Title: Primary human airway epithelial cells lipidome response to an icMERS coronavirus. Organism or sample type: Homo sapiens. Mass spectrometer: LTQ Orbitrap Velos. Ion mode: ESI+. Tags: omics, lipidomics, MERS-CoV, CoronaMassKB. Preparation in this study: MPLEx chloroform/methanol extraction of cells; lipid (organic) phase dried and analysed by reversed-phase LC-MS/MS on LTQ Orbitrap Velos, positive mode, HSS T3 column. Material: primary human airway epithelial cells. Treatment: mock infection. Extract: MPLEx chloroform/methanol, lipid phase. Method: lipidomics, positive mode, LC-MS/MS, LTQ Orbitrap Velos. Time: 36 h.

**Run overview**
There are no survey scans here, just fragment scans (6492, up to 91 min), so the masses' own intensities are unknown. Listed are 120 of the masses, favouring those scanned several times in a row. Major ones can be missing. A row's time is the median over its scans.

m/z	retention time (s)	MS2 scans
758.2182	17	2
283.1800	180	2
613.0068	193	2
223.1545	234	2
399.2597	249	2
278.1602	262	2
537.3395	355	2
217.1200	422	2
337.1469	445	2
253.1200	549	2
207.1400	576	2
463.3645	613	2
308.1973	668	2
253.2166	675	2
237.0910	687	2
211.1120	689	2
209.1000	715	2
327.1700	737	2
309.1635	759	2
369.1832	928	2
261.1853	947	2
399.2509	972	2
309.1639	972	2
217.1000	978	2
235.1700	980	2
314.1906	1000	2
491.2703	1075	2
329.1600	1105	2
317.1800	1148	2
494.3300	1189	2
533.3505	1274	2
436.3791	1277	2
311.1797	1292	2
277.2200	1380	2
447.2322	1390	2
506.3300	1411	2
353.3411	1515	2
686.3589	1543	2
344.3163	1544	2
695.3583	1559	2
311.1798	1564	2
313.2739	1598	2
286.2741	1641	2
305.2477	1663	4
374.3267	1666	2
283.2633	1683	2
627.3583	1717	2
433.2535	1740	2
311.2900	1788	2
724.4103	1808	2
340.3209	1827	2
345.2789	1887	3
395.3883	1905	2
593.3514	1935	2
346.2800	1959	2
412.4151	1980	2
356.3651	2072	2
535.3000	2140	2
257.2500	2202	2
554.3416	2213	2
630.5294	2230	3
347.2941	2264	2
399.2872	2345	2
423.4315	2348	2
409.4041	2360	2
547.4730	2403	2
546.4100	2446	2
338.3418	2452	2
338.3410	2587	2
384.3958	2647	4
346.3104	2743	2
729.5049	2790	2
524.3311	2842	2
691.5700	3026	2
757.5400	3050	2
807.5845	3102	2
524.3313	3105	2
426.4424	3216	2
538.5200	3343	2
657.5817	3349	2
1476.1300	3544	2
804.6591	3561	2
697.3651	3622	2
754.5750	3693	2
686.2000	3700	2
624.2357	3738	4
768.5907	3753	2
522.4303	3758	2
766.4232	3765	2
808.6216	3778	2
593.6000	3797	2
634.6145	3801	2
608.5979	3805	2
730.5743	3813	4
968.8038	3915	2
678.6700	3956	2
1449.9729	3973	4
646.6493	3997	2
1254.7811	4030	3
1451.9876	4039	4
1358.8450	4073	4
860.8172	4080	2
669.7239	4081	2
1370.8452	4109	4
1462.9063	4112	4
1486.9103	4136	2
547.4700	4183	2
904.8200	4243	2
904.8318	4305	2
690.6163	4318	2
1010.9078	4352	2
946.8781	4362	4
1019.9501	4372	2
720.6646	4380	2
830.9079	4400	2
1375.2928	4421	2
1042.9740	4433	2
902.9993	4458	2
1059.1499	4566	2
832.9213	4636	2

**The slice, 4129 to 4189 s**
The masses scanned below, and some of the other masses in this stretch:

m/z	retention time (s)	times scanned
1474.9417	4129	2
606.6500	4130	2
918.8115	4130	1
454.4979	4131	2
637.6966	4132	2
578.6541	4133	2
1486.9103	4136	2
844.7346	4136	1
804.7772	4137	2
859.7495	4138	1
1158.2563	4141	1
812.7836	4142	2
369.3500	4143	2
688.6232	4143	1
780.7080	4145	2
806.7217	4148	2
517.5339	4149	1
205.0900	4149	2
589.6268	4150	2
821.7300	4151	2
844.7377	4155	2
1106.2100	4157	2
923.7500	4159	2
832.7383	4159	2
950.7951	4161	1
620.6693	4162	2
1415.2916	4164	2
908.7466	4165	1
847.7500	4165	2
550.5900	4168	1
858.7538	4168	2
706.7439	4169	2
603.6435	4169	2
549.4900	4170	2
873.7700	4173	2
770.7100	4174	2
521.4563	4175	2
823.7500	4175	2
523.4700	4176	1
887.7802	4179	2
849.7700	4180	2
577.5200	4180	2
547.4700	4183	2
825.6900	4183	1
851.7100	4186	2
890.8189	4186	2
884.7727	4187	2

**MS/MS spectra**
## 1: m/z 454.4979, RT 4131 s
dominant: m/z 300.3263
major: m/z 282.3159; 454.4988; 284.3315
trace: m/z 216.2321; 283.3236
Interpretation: C30H64NO+; most likely C30H64NO as [M]+. No structure assigned. (p = 0.78)

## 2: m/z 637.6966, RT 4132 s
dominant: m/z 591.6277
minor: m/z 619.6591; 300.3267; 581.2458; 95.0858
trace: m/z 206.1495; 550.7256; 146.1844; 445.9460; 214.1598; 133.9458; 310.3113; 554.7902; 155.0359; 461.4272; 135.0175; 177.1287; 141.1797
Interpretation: Likely inorganic or metal-containing ion. A better scan would help confirm this. (p = 0.78)

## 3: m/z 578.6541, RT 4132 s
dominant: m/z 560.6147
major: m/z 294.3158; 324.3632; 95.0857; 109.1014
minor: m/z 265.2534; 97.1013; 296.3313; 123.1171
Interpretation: Small ions: 123.1171 C9H15+, 109.1014 C8H13+, 97.1013 C7H13+, 95.0857 C7H11+.

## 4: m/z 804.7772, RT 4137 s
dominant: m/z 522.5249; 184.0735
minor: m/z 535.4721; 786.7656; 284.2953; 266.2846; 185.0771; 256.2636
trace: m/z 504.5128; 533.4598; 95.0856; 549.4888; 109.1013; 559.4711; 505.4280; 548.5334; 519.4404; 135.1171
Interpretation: Neutral losses: H2O to 786.7656. Small ions: 135.1171 C10H15+, 109.1013 C8H13+, 95.0856 C7H11+.

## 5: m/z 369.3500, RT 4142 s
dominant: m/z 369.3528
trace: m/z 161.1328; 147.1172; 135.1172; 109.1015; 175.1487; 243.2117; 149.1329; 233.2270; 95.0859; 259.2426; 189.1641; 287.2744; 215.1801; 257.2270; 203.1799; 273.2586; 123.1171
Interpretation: Fragment formulas: 243.2117 C18H27+, 175.1487 C13H19+, 161.1328 C12H17+, 147.1172 C11H15+, 135.1172 C10H15+, 109.1015 C8H13+. The ion is C27H45+. (p = 1.00) Likely class: Steroids and steroid derivatives.

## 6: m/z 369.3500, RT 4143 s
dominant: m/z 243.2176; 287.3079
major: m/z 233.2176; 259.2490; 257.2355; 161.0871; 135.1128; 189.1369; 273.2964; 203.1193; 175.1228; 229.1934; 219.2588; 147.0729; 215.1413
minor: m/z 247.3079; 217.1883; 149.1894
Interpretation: The ion is C27H45+. A better scan would help confirm this. Much of the strong signal is not assigned to this ion.

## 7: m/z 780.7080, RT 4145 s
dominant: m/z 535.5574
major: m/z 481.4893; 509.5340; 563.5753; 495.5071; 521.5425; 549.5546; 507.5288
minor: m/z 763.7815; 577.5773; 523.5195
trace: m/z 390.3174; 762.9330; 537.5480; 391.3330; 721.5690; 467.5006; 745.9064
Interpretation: Best ion formula, uncertain: C48H94NO6+.

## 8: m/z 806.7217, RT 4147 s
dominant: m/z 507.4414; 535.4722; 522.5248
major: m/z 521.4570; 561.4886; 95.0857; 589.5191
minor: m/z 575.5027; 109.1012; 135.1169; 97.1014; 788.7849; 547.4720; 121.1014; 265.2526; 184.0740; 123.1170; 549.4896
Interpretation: The ion is C50H96NO6+. (p = 1.00)

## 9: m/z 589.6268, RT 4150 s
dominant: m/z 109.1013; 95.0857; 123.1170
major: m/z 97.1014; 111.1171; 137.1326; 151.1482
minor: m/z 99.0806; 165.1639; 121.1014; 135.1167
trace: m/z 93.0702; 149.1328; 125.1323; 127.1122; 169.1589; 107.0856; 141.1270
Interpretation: Assigned ions: 137.1326 C10H17+, 123.1170 C9H15+, 111.1171 C8H15+, 109.1013 C8H13+, 97.1014 C7H13+, 95.0857 C7H11+. Best ion formula, uncertain: C41H81O+. (p = 0.52)

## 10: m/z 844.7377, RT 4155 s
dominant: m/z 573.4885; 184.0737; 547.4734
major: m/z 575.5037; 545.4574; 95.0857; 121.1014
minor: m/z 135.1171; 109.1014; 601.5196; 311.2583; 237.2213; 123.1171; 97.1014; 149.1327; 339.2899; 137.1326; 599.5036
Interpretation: Fragment formulas: 575.5037 C37H67O4+, 573.4885 C37H65O4+, 547.4734 C35H63O4+, 545.4574 C35H61O4+. Lipid: TG 50:4 (C53H94O6, [M+NH4]+).

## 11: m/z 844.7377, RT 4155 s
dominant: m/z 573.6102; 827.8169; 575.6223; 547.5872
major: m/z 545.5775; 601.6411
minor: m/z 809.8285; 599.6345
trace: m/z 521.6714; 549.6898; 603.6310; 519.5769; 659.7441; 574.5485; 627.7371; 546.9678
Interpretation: The ion is C53H98NO6+. A better scan would help confirm this.

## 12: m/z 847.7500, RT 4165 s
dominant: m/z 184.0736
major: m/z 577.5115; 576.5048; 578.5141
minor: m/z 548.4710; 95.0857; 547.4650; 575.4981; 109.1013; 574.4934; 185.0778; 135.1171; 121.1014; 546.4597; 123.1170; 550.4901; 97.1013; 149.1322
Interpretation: Small ions: 135.1171 C10H15+, 123.1170 C9H15+, 121.1014 C9H13+, 109.1013 C8H13+, 95.0857 C7H11+.

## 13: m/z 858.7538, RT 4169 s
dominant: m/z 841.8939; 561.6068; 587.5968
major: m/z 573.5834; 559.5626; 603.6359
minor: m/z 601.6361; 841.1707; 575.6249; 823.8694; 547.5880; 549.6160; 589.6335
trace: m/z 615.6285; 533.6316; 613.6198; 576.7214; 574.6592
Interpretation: Best ion formula, uncertain: C54H100NO6+.

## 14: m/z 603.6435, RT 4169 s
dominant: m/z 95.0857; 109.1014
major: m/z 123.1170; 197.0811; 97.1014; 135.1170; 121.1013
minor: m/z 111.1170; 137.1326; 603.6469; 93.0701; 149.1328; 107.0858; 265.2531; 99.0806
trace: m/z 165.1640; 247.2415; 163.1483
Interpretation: Best ion formula, uncertain: C42H83O+. A better scan would help confirm this. (p = 0.73)

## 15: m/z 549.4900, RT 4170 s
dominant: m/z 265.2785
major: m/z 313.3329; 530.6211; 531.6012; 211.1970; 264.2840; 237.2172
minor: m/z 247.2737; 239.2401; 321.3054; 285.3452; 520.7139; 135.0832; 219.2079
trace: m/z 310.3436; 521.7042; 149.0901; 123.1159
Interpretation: The ion is C35H65O4+. A better scan would help confirm this.

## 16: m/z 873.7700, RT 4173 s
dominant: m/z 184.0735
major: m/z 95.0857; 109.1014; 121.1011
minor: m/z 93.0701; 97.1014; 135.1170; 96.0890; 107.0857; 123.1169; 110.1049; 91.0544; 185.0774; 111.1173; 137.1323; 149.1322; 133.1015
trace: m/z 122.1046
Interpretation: Small ions: 121.1011 C9H13+, 109.1014 C8H13+, 97.1014 C7H13+, 95.0857 C7H11+, 93.0701 C7H9+.

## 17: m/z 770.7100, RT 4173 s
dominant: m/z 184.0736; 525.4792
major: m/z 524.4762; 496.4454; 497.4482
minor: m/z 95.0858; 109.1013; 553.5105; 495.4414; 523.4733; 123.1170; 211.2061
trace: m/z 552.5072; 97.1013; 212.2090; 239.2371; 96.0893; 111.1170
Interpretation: Small ions: 123.1170 C9H15+, 111.1170 C8H15+, 109.1013 C8H13+, 97.1013 C7H13+, 95.0858 C7H11+.

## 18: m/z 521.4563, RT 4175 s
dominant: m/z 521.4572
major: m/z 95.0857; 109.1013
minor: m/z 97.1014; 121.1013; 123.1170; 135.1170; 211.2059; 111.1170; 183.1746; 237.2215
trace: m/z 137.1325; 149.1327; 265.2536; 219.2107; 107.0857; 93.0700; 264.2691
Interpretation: The ion is C33H61O4+. (p = 1.00) Likely class: Glycerolipids.

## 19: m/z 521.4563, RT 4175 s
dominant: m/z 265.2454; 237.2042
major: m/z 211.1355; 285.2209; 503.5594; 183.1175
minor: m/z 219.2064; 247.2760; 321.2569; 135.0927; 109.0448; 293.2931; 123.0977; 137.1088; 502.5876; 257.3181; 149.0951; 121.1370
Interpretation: The ion is C33H61O4+. A better scan would help confirm this.

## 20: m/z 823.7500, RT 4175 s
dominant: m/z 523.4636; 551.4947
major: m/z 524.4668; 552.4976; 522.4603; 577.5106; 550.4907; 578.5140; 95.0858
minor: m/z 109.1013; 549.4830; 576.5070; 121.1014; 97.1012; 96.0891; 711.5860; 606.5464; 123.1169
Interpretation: Small ions: 123.1169 C9H15+, 121.1014 C9H13+, 109.1013 C8H13+, 97.1012 C7H13+, 95.0858 C7H11+.

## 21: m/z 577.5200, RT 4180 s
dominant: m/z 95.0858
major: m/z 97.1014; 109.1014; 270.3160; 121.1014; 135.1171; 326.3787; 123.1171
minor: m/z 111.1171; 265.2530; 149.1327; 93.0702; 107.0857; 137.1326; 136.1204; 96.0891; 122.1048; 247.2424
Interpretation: Fragment formulas: 121.1014 C9H13+, 109.1014 C8H13+, 97.1014 C7H13+, 95.0858 C7H11+. The ion is C37H69O4+. (p = 1.00) Likely class: Glycerolipids.

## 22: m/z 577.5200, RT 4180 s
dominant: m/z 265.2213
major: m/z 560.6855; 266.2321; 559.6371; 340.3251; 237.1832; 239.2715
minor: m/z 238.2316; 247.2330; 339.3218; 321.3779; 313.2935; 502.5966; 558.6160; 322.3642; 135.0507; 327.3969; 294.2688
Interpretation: The ion is C37H69O4+. A better scan would help confirm this.

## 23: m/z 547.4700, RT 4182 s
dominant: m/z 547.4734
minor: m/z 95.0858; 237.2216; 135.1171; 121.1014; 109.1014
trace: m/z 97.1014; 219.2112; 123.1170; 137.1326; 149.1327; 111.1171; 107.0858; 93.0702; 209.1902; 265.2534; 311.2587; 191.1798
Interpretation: The ion is C35H63O4+. (p = 0.97) Likely class: Glycerolipids.

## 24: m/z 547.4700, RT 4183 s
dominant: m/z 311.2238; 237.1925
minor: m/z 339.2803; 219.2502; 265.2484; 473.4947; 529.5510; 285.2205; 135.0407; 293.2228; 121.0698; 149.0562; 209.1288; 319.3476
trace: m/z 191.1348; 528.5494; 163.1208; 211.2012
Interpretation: The ion is C35H63O4+. A better scan would help confirm this.

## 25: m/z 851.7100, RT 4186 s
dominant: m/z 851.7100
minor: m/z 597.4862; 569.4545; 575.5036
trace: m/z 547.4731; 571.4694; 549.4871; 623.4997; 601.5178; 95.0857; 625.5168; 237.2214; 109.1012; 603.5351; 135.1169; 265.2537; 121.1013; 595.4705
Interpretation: Assigned ions: 623.4997 C39H68NaO4+, 571.4694 C35H64NaO4+. C53H96NaO6+; most likely C53H96O6 as [M+Na]+. No structure assigned. (p = 0.97) Likely class: Glycerolipids.

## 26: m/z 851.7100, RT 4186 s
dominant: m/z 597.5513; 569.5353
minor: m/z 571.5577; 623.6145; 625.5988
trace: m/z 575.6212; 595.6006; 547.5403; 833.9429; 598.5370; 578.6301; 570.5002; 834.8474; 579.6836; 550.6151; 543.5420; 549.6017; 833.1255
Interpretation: The ion is C53H96NaO6+. A better scan would help confirm this.

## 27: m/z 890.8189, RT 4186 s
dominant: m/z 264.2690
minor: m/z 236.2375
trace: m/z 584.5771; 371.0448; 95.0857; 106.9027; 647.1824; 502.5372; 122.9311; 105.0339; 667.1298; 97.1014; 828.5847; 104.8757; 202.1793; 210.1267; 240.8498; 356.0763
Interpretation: Best ion formula, uncertain: C56H108NO6+. (p = 0.81)

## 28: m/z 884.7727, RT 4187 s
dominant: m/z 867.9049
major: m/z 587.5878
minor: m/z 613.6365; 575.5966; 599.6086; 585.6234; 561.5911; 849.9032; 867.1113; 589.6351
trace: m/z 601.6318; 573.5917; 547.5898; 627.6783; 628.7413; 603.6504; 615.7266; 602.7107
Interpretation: Best ion formula, uncertain: C56H102NO6+. A better scan would help confirm this.

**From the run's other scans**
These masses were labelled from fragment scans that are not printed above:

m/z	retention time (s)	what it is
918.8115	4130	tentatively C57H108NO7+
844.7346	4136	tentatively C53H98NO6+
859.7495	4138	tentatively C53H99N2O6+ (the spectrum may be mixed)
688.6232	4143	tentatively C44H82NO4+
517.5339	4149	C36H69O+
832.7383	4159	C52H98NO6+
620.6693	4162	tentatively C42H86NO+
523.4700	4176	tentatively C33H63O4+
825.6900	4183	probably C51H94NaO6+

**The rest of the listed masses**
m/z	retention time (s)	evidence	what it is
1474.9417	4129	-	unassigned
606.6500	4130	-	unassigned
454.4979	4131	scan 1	probably C30H64NO [M]+
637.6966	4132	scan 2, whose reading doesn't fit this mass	unassigned
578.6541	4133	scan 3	unassigned
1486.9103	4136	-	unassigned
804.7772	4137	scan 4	unassigned
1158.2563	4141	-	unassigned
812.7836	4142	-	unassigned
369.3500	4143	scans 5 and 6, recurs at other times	C27H45+ (perhaps background, or a peak's tail)
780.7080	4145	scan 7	tentatively C48H94NO6+
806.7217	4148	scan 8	C50H96NO6+
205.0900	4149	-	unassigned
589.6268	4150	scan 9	tentatively C41H81O+
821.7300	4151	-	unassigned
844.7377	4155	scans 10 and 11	TG 50:4, C53H94O6 [M+NH4]+
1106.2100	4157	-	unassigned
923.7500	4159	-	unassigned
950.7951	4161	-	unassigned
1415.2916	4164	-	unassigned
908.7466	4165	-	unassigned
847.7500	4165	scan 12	unassigned
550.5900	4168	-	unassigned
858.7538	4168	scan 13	tentatively C54H100NO6+
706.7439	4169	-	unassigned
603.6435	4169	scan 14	tentatively C42H83O+
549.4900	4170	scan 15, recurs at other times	probably C35H65O4+ (perhaps background, or a peak's tail)
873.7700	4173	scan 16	unassigned
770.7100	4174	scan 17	unassigned
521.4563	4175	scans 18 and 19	C33H61O4+
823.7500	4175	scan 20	unassigned
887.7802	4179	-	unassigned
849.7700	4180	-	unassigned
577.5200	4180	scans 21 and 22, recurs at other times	C37H69O4+ (perhaps background, or a peak's tail)
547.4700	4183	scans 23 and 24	C35H63O4+
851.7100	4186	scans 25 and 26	probably C53H96O6 [M+Na]+
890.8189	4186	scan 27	tentatively C56H108NO6+
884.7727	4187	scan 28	tentatively C56H102NO6+